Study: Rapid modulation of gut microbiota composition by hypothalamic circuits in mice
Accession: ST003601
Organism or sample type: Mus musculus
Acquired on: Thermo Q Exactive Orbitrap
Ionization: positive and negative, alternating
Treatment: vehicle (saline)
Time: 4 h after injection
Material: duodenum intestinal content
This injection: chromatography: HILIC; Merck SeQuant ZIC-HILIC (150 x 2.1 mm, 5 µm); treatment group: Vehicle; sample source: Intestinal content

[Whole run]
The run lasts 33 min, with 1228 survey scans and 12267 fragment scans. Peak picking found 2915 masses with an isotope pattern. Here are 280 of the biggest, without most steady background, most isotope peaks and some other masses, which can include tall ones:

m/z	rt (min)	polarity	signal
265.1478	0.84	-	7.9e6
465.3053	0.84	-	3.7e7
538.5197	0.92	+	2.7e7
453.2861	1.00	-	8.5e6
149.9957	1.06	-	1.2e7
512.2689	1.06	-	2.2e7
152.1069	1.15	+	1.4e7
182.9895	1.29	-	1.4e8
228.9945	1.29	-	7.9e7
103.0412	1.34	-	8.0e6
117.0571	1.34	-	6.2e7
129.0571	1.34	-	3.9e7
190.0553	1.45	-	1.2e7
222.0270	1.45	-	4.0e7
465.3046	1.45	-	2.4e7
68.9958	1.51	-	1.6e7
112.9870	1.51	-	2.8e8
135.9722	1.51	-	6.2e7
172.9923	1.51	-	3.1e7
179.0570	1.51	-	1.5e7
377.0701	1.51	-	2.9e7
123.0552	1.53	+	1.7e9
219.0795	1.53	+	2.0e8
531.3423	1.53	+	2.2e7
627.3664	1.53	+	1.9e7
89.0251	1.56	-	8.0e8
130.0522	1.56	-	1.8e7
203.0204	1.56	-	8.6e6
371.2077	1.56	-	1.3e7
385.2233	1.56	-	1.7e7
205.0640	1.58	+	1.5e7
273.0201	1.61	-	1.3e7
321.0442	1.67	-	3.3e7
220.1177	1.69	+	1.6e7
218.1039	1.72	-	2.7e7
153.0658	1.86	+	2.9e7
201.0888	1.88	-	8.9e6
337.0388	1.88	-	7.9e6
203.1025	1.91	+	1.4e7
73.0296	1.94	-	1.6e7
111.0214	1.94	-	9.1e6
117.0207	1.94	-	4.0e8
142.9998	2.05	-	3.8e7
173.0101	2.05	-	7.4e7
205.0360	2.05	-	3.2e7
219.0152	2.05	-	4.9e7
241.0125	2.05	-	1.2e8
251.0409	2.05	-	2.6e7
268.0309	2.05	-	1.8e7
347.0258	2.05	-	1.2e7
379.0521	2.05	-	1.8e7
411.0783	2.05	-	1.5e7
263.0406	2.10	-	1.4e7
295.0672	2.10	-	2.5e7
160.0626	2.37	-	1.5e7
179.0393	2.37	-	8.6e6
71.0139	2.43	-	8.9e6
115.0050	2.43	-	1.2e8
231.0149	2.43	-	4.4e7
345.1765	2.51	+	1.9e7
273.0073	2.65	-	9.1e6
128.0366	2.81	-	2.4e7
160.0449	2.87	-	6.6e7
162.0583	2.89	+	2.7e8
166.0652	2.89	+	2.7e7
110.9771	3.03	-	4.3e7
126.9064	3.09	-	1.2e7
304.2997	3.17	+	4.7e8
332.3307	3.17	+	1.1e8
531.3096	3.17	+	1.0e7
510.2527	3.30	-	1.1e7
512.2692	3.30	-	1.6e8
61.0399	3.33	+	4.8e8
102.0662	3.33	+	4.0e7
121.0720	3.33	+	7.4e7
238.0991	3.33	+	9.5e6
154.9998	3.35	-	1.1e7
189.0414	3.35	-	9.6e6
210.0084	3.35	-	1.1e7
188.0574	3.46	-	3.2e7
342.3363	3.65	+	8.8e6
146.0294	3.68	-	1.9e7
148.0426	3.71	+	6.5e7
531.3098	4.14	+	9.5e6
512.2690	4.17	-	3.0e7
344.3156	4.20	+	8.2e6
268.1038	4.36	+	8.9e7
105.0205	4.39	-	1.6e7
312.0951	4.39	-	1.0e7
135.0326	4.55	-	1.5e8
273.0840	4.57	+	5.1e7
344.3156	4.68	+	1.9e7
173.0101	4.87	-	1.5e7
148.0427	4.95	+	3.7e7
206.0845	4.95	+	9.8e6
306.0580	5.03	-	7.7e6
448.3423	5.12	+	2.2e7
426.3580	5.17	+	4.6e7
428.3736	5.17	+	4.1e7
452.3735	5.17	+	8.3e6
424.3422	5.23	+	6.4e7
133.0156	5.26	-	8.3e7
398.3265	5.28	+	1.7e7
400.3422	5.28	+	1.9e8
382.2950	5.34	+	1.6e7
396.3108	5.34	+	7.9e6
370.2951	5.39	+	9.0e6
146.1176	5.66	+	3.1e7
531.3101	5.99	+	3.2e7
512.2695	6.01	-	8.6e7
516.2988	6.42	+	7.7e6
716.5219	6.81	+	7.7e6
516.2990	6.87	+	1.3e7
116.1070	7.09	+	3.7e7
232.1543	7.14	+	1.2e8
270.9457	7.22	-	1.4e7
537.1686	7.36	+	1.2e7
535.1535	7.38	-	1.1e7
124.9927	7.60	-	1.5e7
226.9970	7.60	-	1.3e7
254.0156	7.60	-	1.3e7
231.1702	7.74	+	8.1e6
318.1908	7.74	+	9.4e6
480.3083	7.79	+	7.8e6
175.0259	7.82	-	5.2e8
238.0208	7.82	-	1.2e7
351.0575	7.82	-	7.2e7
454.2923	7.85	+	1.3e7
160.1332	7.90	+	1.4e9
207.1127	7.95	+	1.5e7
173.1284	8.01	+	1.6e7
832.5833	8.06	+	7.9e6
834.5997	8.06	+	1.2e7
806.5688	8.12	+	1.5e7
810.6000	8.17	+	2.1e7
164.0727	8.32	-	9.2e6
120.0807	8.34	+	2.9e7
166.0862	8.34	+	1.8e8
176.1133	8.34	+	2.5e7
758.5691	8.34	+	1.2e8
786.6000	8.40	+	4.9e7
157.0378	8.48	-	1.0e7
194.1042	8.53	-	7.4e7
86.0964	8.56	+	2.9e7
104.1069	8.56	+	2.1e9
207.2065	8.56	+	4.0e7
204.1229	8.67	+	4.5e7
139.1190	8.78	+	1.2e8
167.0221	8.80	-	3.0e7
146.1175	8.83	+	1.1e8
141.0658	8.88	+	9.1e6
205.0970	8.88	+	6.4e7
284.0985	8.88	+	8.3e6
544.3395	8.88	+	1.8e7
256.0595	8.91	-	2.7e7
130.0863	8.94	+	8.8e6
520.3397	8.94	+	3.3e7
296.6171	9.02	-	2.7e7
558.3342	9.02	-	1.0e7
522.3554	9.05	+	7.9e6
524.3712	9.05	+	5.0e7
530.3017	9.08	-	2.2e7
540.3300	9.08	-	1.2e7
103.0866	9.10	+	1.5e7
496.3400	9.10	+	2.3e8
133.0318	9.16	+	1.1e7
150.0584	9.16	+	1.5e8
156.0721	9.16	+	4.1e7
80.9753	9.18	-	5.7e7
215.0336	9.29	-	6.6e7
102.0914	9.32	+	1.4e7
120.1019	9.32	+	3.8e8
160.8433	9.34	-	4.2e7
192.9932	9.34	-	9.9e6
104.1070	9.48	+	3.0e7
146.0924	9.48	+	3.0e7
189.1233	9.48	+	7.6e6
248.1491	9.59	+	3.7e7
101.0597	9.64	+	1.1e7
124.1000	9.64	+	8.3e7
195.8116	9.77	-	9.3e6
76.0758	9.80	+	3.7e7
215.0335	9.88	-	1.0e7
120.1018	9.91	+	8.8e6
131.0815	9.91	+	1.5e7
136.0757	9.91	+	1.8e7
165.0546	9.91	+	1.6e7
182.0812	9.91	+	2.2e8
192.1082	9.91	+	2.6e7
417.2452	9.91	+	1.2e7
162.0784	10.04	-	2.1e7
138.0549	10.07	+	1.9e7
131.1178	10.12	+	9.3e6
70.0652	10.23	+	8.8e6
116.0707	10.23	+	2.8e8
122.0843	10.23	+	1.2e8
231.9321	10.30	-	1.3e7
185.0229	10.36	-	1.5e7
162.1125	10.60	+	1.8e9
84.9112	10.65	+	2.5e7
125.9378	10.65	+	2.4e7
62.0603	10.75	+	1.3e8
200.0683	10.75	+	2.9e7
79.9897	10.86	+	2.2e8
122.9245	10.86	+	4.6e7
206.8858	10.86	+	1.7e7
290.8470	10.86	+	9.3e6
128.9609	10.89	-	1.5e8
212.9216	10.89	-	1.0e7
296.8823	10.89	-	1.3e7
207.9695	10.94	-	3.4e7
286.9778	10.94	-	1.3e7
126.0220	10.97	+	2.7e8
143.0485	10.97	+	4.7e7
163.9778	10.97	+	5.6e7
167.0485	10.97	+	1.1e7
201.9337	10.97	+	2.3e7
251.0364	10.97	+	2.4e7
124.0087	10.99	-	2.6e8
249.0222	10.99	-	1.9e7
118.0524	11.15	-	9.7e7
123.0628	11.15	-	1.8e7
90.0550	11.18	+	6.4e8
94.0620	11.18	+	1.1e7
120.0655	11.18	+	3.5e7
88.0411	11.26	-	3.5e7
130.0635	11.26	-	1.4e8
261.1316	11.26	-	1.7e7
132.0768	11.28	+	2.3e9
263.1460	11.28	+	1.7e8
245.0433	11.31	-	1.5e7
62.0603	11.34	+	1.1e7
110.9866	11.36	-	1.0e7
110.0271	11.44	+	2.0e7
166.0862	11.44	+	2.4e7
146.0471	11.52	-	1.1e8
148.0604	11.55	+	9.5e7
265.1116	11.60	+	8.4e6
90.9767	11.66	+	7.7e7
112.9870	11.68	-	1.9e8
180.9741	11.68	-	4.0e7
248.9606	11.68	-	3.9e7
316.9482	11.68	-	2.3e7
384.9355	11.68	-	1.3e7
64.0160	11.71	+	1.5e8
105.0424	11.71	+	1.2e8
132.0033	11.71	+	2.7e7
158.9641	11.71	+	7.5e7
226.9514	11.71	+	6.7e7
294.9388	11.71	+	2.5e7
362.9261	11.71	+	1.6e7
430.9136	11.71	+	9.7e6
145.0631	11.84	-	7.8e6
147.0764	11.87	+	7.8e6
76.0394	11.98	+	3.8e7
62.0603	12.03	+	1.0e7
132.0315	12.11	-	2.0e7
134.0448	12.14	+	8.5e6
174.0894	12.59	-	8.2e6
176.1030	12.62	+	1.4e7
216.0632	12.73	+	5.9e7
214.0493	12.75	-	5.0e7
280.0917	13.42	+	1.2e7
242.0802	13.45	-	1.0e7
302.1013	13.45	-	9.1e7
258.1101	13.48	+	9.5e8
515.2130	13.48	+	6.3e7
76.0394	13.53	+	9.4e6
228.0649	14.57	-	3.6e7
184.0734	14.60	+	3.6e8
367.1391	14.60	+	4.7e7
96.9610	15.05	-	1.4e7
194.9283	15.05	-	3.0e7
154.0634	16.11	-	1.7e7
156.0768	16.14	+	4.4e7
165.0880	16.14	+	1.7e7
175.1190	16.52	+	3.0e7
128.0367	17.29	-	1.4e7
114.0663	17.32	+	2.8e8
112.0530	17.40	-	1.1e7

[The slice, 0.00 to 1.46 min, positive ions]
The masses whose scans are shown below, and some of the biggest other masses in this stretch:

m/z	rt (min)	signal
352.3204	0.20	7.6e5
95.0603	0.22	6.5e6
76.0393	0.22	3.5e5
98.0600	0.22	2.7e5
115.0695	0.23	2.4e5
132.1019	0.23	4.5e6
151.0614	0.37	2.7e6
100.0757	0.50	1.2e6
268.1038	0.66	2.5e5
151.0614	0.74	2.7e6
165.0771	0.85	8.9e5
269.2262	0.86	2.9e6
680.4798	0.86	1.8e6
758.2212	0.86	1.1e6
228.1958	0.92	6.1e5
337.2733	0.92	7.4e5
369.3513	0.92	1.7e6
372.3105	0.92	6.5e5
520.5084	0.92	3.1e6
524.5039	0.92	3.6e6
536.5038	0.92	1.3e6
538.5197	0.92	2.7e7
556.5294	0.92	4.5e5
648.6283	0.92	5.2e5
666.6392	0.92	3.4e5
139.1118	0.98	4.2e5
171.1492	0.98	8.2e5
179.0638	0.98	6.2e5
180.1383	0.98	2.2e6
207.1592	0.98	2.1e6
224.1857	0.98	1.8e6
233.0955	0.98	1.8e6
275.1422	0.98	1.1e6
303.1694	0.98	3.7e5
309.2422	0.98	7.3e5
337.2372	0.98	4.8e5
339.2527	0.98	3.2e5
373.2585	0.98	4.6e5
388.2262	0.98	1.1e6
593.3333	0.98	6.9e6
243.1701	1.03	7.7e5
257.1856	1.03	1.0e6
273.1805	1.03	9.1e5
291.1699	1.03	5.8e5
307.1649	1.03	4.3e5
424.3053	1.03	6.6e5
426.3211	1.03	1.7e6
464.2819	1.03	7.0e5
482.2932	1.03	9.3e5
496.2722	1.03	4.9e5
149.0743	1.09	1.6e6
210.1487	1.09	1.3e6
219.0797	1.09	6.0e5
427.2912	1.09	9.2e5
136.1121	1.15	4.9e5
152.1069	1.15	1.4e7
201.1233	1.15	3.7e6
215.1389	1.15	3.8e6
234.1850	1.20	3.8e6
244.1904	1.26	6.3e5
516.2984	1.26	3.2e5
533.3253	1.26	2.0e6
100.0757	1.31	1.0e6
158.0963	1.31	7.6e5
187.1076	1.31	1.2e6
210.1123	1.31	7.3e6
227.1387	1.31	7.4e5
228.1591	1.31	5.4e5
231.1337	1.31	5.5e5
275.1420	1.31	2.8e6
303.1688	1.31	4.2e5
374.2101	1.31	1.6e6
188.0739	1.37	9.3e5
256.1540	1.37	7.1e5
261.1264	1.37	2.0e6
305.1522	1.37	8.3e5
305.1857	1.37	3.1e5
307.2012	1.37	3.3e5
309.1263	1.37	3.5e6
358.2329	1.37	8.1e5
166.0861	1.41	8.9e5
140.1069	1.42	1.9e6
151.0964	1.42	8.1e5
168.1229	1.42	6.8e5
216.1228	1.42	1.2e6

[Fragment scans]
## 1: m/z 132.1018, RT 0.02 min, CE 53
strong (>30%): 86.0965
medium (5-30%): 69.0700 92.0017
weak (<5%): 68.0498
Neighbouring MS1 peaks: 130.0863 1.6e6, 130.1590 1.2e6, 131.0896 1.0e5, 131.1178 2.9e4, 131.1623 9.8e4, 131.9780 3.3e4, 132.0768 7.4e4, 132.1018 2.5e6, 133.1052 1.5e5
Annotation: Ion C6H14NO2+, likely [M+H]+ of C6H13NO2; structure open. (p = 0.81). Likely class: Carboxylic acids and derivatives.
Peak assignments:
  m/z 68.0498 C4H6N+
  m/z 69.0700 C5H9+
  m/z 86.0965 C5H12N+
Possible structures for C6H13NO2 [M+H]+ (probability):
  0.27 Leucine, CC(C)CC(N)C(=O)O
  0.04 Isoleucine, CCC(C)C(N)C(=O)O
  0.69 not listed

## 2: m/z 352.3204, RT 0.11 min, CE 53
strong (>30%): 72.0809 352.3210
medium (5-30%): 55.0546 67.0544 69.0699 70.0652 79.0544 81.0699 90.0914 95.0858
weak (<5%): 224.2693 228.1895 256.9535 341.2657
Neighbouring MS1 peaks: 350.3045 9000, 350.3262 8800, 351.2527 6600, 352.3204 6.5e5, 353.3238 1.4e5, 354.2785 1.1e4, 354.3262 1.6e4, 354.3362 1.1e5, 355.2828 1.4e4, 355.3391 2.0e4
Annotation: Tentatively 2-(dimethylamino)ethyl (9Z,12Z)-octadeca-9,12-dienoate, CCCCCC=CCC=CCCCCCCCC(=O)OCCN(C)C or a related isomer (C22H41NO2, [M+H]+). (p = 0.55). Likely class: Fatty Acyls.
Peak assignments:
  m/z 55.0546 C4H7+
  m/z 67.0544 C5H7+
  m/z 69.0699 C5H9+
  m/z 70.0652 C4H8N+
  m/z 72.0809 C4H10N+
  m/z 79.0544 C6H7+
  m/z 81.0699 C6H9+
  m/z 90.0914 C4H12NO+
  m/z 95.0858 C7H11+
  m/z 352.3210 precursor

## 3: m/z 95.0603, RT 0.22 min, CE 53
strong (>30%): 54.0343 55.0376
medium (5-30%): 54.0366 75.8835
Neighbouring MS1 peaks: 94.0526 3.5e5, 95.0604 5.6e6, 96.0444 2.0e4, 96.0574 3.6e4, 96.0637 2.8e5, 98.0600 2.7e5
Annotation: Ion formula probably C5H7N2+. Some main peaks are unassigned, so the spectrum may be mixed.

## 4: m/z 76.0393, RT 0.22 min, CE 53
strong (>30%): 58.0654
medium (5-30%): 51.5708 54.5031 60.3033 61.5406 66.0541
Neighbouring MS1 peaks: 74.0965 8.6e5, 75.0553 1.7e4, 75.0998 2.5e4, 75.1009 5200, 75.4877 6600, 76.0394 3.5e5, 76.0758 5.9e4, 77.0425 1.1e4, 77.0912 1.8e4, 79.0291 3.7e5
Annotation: Ion formula C2H6NO2+; adduct and structure open. This scan alone may not settle the call. Some main peaks are unassigned, so the spectrum may be mixed.

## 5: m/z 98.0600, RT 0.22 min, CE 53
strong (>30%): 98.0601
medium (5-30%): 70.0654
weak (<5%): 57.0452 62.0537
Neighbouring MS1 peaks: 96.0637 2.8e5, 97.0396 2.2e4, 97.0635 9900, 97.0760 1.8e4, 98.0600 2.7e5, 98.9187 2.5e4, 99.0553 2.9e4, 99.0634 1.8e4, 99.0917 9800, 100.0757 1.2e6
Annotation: Ion formula C5H8NO+; adduct and structure open.

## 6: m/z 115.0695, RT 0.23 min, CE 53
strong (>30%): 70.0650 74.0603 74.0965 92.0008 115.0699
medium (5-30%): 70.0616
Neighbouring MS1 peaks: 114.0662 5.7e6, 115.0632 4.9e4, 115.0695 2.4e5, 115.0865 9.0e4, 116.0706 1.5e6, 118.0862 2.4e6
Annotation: Ion formula C4H8N3O+; adduct and structure open. The selected precursor is its M+1 isotope peak.

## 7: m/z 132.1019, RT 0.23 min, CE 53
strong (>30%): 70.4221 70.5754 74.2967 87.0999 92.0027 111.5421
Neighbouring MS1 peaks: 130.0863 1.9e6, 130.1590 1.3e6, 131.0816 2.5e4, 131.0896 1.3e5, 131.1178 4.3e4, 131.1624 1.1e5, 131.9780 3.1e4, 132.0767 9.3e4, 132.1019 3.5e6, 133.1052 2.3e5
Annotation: Ion formula C6H14NO2+; adduct and structure open. This scan alone may not settle the call. Some main peaks are unassigned, so the spectrum may be mixed.

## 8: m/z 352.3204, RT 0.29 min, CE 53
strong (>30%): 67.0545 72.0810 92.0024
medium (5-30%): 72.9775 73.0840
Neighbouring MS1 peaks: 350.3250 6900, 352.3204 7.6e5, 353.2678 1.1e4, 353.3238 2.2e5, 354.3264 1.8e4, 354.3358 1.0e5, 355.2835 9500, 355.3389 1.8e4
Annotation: Ion formula C22H42NO2+; adduct and structure open. This scan alone may not settle the call. Some main peaks are unassigned, so the spectrum may be mixed.

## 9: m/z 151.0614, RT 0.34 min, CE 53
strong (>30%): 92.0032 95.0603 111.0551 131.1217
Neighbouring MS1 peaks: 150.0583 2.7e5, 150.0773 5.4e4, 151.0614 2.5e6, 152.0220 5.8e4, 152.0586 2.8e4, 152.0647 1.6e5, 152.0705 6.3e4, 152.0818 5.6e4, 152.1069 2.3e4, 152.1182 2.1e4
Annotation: Ion formula probably C5H12NO2S+. The selected precursor is its M+1 isotope peak.

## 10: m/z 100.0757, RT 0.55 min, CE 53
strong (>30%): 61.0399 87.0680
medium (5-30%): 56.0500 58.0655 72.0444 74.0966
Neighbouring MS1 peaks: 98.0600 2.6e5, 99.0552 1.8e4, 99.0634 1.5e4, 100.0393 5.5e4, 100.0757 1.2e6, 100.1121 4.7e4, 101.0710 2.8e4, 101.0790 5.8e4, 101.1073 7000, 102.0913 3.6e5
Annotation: Ion formula C5H10NO+; adduct and structure open. (p = 0.90).
Peak assignments:
  m/z 56.0500 C3H6N+
  m/z 58.0655 C3H8N+
  m/z 72.0444 C3H6NO+

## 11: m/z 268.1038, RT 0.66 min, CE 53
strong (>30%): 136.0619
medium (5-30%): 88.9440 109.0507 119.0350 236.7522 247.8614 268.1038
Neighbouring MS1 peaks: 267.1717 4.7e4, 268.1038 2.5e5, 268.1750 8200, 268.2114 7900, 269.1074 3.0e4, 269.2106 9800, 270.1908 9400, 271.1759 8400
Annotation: Ion C10H14N5O4+, likely [M+H]+ of C10H13N5O4; structure open. (p = 0.98).
Peak assignments:
  m/z 109.0507 C4H5N4+
  m/z 136.0619 C5H6N5+
  m/z 268.1038 precursor

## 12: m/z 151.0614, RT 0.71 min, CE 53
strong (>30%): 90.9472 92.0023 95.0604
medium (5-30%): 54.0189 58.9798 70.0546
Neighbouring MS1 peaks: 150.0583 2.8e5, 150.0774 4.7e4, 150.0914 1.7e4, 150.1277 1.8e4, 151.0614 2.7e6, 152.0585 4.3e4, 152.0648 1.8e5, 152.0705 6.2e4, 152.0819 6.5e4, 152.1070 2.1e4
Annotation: Ion formula probably C5H12NO2S+. The selected precursor is its M+1 isotope peak.

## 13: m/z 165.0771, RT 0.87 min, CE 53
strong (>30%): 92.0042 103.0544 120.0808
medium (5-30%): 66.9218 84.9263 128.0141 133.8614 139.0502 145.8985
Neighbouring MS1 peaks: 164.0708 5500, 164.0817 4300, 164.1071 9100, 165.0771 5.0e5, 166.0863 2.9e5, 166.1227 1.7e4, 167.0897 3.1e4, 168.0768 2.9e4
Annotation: Ion formula C7H9N4O+; adduct and structure open. This scan alone may not settle the call. Some main peaks are unassigned, so the spectrum may be mixed.

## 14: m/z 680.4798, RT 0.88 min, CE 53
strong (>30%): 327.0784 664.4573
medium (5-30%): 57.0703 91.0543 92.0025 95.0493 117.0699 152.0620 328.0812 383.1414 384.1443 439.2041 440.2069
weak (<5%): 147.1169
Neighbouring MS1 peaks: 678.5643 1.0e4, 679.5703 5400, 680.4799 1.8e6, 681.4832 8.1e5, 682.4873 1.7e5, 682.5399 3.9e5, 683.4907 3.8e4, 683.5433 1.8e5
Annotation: Ion formula probably C42H67NO4P+.

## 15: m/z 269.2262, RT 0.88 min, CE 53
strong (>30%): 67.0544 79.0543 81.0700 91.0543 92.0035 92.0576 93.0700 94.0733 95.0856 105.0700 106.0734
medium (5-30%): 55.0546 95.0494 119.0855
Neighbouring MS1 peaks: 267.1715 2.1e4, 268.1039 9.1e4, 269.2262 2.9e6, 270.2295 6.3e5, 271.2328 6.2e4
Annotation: Ion formula C20H29+; adduct and structure open. (p = 0.91).
Peak assignments:
  m/z 55.0546 C4H7+
  m/z 67.0544 C5H7+
  m/z 79.0543 C6H7+
  m/z 81.0700 C6H9+
  m/z 91.0543 C7H7+
  m/z 93.0700 C7H9+
  m/z 95.0856 C7H11+
  m/z 105.0700 C8H9+
  m/z 119.0855 C9H11+
Possible structures for C20H28 [M+H]+ (probability):
  0.04 Anhydrovitamin A, C=CC(C)=CC=CC(C)=CC=C1C(C)=CCCC1(C)C
  0.04 2,6,11,15-tetramethylhexadeca-2,4,6,8,10,12,14-heptaene, CC(C)=CC=CC(C)=CC=CC=C(C)C=CC=C(C)C
  0.03 icos-3-en-1,8,19-triyne, C#CC=CCCCC#CCCCCCCCCCC#C
  0.89 not listed

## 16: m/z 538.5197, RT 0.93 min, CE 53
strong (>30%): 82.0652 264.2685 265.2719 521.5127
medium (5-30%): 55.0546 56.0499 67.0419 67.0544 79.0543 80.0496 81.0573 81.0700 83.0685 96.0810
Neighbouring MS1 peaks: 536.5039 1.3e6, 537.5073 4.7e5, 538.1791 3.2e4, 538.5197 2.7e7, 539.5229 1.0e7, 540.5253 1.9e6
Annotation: Ion formula C34H68NO3+; adduct and structure open. (p = 0.99). Likely class: Sphingolipids.
Peak assignments:
  m/z 55.0546 C4H7+
  m/z 56.0499 C3H6N+
  m/z 67.0544 C5H7+
  m/z 79.0543 C6H7+
  m/z 80.0496 C5H6N+
  m/z 81.0700 C6H9+
  m/z 82.0652 C5H8N+
  m/z 96.0810 C6H10N+
  m/z 264.2685 C18H34N+

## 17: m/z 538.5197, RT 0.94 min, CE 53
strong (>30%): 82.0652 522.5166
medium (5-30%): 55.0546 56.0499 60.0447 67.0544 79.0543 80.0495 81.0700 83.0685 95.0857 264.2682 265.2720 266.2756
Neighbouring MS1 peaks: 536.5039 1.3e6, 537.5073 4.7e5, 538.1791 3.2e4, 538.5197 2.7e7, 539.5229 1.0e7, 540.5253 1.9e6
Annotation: Ion formula C34H68NO3+; adduct and structure open. Some main peaks are unassigned, so the spectrum may be mixed.

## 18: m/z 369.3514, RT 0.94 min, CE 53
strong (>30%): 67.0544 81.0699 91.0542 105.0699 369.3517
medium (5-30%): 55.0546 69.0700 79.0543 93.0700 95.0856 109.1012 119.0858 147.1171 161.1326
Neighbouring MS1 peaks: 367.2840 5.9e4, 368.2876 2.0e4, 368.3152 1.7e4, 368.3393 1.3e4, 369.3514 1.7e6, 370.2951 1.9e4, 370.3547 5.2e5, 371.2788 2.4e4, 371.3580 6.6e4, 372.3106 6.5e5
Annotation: Ion formula C27H45+; adduct and structure open. (p = 0.98).
Peak assignments:
  m/z 55.0546 C4H7+
  m/z 67.0544 C5H7+
  m/z 69.0700 C5H9+
  m/z 79.0543 C6H7+
  m/z 81.0699 C6H9+
  m/z 91.0542 C7H7+
  m/z 93.0700 C7H9+
  m/z 95.0856 C7H11+
  m/z 105.0699 C8H9+
  m/z 109.1012 C8H13+
  m/z 119.0858 C9H11+
  m/z 147.1171 C11H15+
  m/z 161.1326 C12H17+
  m/z 369.3517 precursor

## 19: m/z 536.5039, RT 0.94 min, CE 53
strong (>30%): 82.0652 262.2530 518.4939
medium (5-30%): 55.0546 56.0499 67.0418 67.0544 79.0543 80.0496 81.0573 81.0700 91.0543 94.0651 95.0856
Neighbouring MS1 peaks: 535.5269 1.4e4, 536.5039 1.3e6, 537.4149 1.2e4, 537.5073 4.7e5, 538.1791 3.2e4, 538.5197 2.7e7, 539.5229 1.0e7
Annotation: Ion C34H66NO3+, likely [M+H]+ of C34H65NO3; structure open. (p = 0.99).
Peak assignments:
  m/z 55.0546 C4H7+
  m/z 56.0499 C3H6N+
  m/z 67.0544 C5H7+
  m/z 79.0543 C6H7+
  m/z 80.0496 C5H6N+
  m/z 81.0700 C6H9+
  m/z 82.0652 C5H8N+
  m/z 91.0543 C7H7+
  m/z 94.0651 C6H8N+
  m/z 95.0856 C7H11+
  m/z 262.2530 C18H32N+
  m/z 518.4939 C34H64NO2+

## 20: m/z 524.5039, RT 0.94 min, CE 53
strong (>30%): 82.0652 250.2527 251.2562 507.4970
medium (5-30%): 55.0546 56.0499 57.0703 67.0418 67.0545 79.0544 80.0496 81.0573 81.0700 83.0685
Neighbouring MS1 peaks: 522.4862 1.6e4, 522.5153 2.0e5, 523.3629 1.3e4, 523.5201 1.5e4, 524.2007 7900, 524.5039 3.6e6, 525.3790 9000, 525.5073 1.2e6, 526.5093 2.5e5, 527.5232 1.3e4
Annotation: Ion formula probably C33H66NO3+. This scan alone may not settle the call.

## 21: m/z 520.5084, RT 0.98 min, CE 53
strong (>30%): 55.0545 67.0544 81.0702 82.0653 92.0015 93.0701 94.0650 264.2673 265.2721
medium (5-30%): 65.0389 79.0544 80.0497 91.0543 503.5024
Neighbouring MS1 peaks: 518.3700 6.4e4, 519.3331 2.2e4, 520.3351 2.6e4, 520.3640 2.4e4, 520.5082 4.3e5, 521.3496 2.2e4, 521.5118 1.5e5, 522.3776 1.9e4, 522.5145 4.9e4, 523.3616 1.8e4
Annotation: Ion formula probably C34H66NO2+. (p = 0.57).
Peak assignments:
  m/z 55.0545 C4H7+
  m/z 65.0389 C5H5+
  m/z 67.0544 C5H7+
  m/z 79.0544 C6H7+
  m/z 80.0497 C5H6N+
  m/z 81.0702 C6H9+
  m/z 82.0653 C5H8N+
  m/z 91.0543 C7H7+
  m/z 93.0701 C7H9+
  m/z 94.0650 C6H8N+

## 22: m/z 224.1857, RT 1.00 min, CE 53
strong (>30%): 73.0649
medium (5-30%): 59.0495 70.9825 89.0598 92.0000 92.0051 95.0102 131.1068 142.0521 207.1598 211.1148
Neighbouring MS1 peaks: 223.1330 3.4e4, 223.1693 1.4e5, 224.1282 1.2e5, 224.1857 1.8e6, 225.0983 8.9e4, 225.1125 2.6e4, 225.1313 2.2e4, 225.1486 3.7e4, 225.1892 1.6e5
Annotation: Ion C10H26NO4+, likely [M+NH4]+ of C10H22O4; structure open. (p = 0.95). Likely class: Organooxygen compounds.
Peak assignments:
  m/z 59.0495 C3H7O+
  m/z 73.0649 C4H9O+
  m/z 89.0598 C4H9O2+
  m/z 131.1068 C7H15O2+
  m/z 207.1598 C10H23O4+

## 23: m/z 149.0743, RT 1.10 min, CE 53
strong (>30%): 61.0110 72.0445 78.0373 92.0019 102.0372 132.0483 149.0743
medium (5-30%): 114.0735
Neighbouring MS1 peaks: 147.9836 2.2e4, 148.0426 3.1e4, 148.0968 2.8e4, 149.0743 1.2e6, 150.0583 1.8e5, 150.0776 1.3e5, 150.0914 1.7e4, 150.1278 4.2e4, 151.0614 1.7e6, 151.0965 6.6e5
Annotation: Ion formula C5H13N2OS+; adduct and structure open. (p = 1.00). Likely class: Carboxylic acids and derivatives.
Peak assignments:
  m/z 61.0110 C2H5S+
  m/z 72.0445 C3H6NO+
  m/z 78.0373 C2H8NS+
  m/z 102.0372 C4H8NS+
  m/z 132.0483 C5H10NOS+
  m/z 149.0743 precursor

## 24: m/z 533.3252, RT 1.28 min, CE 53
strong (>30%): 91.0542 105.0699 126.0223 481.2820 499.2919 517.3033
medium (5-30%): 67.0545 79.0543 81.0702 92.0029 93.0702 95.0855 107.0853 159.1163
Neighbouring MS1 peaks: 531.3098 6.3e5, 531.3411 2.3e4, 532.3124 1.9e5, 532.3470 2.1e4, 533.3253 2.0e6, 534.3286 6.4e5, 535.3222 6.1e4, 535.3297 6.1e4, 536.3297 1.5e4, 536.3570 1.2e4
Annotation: Ion formula probably C26H49N2O7S+. (p = 0.71).
Peak assignments:
  m/z 67.0545 C5H7+
  m/z 79.0543 C6H7+
  m/z 81.0702 C6H9+
  m/z 91.0542 C7H7+
  m/z 93.0702 C7H9+
  m/z 95.0855 C7H11+
  m/z 105.0699 C8H9+
  m/z 107.0853 C8H11+
  m/z 126.0223 C2H8NO3S+
  m/z 159.1163 C12H15+
Possible structures for C26H45NO7S [M+NH4]+ (probability):
  0.08 taurohyocholic acid, CC(CCC(=O)NCCS(=O)(=O)O)C1CCC2C3C(O)C(O)C4CC(O)CCC4(C)C3CCC12C
  0.05 Taurocholic acid, CC(CCC(=O)NCCS(=O)(=O)O)C1CCC2C3C(O)CC4CC(O)CCC4(C)C3CC(O)C12C
  0.87 not listed

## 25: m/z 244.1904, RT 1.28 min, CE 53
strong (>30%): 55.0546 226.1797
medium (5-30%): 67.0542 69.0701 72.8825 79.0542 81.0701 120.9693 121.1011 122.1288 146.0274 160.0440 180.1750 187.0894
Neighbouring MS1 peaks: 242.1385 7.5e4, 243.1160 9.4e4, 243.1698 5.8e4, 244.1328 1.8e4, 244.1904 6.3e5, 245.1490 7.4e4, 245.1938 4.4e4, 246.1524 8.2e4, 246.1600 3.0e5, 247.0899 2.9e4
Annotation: Ion formula C13H26NO3+; adduct and structure open. (p = 0.95).
Peak assignments:
  m/z 55.0546 C4H7+
  m/z 67.0542 C5H7+
  m/z 69.0701 C5H9+
  m/z 79.0542 C6H7+
  m/z 81.0701 C6H9+
  m/z 121.1011 C9H13+
  m/z 180.1750 C12H22N+
  m/z 226.1797 C13H24NO2+

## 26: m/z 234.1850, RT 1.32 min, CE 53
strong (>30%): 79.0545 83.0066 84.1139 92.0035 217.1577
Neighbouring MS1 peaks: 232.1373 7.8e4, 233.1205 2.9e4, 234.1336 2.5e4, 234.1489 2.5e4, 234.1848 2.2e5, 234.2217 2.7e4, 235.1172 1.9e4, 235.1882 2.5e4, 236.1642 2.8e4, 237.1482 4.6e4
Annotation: Ion formula probably C15H24NO+. This scan alone may not settle the call. Some main peaks are unassigned, so the spectrum may be mixed.

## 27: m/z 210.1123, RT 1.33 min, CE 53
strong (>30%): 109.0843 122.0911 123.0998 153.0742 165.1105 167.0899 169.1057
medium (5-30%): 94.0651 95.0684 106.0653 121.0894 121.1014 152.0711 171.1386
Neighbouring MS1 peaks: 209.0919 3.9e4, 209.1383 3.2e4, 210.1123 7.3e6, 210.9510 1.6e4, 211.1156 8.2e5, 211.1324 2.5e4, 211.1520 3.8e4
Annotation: Ion formula C11H16NO3+; adduct and structure open. This scan alone may not settle the call. Some main peaks are unassigned, so the spectrum may be mixed.

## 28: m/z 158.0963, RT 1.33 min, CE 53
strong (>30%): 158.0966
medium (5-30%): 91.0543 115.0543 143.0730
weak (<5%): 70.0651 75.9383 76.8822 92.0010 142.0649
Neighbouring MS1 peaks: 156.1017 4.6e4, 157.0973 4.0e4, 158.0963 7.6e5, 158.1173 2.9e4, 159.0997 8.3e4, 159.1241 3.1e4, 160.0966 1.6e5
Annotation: Ion C11H12N+, likely [M+H]+ of C11H11N; structure open. (p = 0.86).
Peak assignments:
  m/z 70.0651 C4H8N+
  m/z 91.0543 C7H7+
  m/z 115.0543 C9H7+
  m/z 142.0649 C10H8N+
  m/z 143.0730 C10H9N+•
  m/z 158.0966 precursor
Possible structures for C11H11N [M+H]+ (probability):
  0.14 2,6-Dimethylquinoline, Cc1ccc2nc(C)ccc2c1
  0.08 2,4-dimethylquinoline, Cc1cc(C)c2ccccc2n1
  0.06 2,7-dimethylquinoline, Cc1ccc2ccc(C)nc2c1
  0.05 2,8-dimethylquinoline, Cc1ccc2cccc(C)c2n1
  0.67 not listed

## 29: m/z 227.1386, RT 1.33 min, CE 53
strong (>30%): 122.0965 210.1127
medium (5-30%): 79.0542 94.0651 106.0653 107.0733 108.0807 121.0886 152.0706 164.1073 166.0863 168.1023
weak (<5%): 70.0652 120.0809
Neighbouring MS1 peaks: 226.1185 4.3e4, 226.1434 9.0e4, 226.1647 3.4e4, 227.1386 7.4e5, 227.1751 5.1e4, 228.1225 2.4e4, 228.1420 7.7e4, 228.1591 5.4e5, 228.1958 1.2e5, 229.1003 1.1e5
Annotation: Ion formula probably C11H19N2O3+. (p = 0.70).
Peak assignments:
  m/z 70.0652 C4H8N+
  m/z 79.0542 C6H7+
  m/z 94.0651 C6H8N+
  m/z 106.0653 C7H8N+
  m/z 108.0807 C7H10N+
  m/z 120.0809 C8H10N+
  m/z 121.0886 C8H11N+•
  m/z 122.0965 C8H12N+
  m/z 152.0706 C8H10NO2+
  m/z 164.1073 C10H14NO+
  m/z 166.0863 C9H12NO2+
  m/z 168.1023 C9H14NO2+
  m/z 210.1127 C11H16NO3+

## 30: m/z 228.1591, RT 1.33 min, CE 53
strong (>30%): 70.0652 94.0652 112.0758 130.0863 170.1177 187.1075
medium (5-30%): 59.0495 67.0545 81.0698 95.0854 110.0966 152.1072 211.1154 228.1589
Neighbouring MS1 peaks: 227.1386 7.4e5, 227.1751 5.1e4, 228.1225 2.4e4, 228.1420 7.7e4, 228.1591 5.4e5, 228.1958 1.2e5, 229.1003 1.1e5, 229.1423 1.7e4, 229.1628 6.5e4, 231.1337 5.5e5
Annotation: Ion formula C12H22NO3+; adduct and structure open. (p = 0.93).
Peak assignments:
  m/z 59.0495 C3H7O+
  m/z 67.0545 C5H7+
  m/z 70.0652 C4H8N+
  m/z 81.0698 C6H9+
  m/z 94.0652 C6H8N+
  m/z 95.0854 C7H11+
  m/z 110.0966 C7H12N+
  m/z 112.0758 C6H10NO+
  m/z 130.0863 C6H12NO2+
  m/z 152.1072 C9H14NO+
  m/z 170.1177 C9H16NO2+
  m/z 228.1589 precursor

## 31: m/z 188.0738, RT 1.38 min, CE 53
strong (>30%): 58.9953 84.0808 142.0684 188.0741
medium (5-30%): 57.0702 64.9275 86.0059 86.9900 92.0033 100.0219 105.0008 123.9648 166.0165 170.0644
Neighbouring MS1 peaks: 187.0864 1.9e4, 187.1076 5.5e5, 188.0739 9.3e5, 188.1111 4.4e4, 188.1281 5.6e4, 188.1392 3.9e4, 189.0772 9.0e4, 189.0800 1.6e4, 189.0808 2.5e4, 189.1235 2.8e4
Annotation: Ion formula C8H14NO2S+; adduct and structure open. (p = 1.00). Likely class: Carboxylic acids and derivatives.
Peak assignments:
  m/z 57.0702 C4H9+
  m/z 58.9953 C2H3S+
  m/z 84.0808 C5H10N+
  m/z 86.0059 C3H4NS+
  m/z 86.9900 C3H3OS+
  m/z 100.0219 C4H6NS+
  m/z 105.0008 C3H5O2S+
  m/z 142.0684 C7H12NS+
  m/z 170.0644 C8H12NOS+
  m/z 188.0741 precursor

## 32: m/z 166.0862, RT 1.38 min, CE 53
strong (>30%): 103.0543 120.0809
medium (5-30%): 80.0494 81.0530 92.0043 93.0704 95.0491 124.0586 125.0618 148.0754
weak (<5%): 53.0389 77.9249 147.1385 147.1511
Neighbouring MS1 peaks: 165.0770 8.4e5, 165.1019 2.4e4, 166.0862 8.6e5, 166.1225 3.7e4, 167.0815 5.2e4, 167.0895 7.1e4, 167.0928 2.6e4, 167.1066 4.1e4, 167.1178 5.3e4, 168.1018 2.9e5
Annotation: Likely Phenylalanine, NC(Cc1ccccc1)C(=O)O or a close isomer (C9H11NO2, [M+H]+). (p = 0.71).
Peak assignments:
  m/z 80.0494 C5H6N+
  m/z 93.0704 C7H9+
  m/z 95.0491 C6H7O+
  m/z 103.0543 C8H7+
  m/z 120.0809 C8H10N+
  m/z 148.0754 C9H10NO+
Possible structures for C9H11NO2 [M+H]+ (probability):
  0.45 Phenylalanine, NC(Cc1ccccc1)C(=O)O
  0.55 not listed

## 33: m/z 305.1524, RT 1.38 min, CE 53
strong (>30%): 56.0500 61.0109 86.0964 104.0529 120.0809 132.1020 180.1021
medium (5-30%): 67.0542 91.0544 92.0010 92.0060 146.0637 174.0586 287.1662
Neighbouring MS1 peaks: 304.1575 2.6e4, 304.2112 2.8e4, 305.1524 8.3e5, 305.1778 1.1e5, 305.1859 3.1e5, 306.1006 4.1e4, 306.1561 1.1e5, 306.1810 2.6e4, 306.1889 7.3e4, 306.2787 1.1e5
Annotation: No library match. Candidate ion formulas, none certain: C13H25N2O4S+, score 0.40. Low-mass fragments fit 132.1020 C6H14NO2+, 120.0809 C8H10N+, 91.0544 C7H7+, 86.0964 C5H12N+, 67.0542 C5H7+, 56.0500 C3H6N+.

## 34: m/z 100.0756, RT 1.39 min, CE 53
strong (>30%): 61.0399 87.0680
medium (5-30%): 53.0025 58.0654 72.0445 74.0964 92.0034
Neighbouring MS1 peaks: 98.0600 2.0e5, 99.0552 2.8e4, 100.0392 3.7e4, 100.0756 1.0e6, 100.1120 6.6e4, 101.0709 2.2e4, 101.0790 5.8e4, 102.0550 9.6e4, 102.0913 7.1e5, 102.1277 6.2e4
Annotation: Ion formula C5H10NO+; adduct and structure open. (p = 0.90).
Peak assignments:
  m/z 53.0025 C3HO+
  m/z 58.0654 C3H8N+
  m/z 72.0445 C3H6NO+

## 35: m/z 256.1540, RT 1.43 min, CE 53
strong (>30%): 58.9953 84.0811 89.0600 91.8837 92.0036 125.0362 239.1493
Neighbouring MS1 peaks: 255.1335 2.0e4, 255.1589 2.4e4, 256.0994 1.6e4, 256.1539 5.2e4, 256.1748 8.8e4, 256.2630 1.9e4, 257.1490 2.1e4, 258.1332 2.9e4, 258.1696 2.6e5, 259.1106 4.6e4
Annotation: Ion formula probably C13H22NO4+. This ion alone may not settle the call. Some main peaks are unassigned, so the spectrum may be mixed. The spectrum may be mixed.

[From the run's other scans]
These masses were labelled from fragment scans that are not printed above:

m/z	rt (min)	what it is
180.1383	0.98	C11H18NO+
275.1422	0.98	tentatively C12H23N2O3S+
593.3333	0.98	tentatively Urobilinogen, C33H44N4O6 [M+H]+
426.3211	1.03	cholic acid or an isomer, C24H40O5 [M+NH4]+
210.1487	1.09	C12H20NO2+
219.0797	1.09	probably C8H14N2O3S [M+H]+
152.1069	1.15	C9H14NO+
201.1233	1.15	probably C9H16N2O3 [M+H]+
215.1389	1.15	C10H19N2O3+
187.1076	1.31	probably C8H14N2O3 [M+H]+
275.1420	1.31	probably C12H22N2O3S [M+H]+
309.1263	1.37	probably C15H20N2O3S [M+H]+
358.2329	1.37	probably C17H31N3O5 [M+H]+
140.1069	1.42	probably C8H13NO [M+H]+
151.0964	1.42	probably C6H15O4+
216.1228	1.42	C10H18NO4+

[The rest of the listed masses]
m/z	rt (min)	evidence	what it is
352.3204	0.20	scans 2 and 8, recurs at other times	tentatively 2-(dimethylamino)ethyl (9Z,12Z)-octadeca-9,12-dienoate or an isomer, C22H41NO2 [M+H]+ (perhaps background, or a peak's tail)
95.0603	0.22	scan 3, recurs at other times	tentatively C5H7N2+ (the spectrum may be mixed) (perhaps background, or a peak's tail)
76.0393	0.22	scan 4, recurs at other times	probably C2H6NO2+ (the spectrum may be mixed) (perhaps background, or a peak's tail)
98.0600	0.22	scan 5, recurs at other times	probably C5H8NO+ (perhaps background, or a peak's tail)
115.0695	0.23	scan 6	perhaps an isotope peak of C4H8N3O+
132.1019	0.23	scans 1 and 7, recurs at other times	probably C6H13NO2 [M+H]+ (perhaps background, or a peak's tail)
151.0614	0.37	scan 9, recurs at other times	perhaps an isotope peak of C5H12NO2S+ (perhaps background, or a peak's tail)
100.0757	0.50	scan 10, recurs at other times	C5H10NO+ (perhaps background, or a peak's tail)
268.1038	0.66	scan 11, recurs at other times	probably C10H13N5O4 [M+H]+ (perhaps background, or a peak's tail)
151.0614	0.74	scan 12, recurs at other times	perhaps an isotope peak of C5H12NO2S+ (perhaps background, or a peak's tail)
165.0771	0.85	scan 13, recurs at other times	probably C7H9N4O+ (the spectrum may be mixed) (perhaps background, or a peak's tail)
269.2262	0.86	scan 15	C20H29+
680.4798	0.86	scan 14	tentatively C42H67NO4P+
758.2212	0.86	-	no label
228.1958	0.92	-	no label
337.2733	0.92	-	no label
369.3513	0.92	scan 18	C27H45+
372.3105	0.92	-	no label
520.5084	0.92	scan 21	tentatively C34H66NO2+
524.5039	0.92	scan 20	tentatively C33H66NO3+
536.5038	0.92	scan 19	probably C34H65NO3 [M+H]+
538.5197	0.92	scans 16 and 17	C34H68NO3+
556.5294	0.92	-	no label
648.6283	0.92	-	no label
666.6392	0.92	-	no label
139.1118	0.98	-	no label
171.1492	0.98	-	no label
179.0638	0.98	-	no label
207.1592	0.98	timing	probably [M+H]+ of the molecule that gives 224.1857 (C10H22O4)
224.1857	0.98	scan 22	probably C10H22O4 [M+NH4]+
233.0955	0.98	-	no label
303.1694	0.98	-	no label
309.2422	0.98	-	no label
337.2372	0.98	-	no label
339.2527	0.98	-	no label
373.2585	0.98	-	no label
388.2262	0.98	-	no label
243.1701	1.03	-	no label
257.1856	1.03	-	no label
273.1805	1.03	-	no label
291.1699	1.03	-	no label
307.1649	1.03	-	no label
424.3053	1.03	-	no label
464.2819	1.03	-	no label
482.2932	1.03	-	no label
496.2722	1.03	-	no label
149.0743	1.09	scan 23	C5H13N2OS+
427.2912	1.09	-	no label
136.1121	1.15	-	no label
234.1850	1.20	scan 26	tentatively C15H24NO+ (the spectrum may be mixed)
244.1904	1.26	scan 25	C13H26NO3+
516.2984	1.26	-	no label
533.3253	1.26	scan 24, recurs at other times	tentatively C26H49N2O7S+ (perhaps background, or a peak's tail)
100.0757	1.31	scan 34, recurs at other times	C5H10NO+ (perhaps background, or a peak's tail)
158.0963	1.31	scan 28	probably C11H11N [M+H]+
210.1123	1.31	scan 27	probably C11H16NO3+ (the spectrum may be mixed)
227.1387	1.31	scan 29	tentatively C11H19N2O3+
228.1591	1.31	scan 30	C12H22NO3+
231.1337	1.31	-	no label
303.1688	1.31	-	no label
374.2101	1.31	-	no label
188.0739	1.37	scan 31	C8H14NO2S+
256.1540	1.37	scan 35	tentatively C13H22NO4+ (the spectrum may be mixed)
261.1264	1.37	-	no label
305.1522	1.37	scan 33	no label
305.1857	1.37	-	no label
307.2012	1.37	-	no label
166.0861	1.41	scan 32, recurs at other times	likely Phenylalanine or an isomer, C9H11NO2 [M+H]+ (perhaps background, or a peak's tail)
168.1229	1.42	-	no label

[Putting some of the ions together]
- At 0.98 min, 2 masses probably come from one molecule, C10H22O4: 224.1857 [M+NH4]+ and 207.1592 [M+H]+.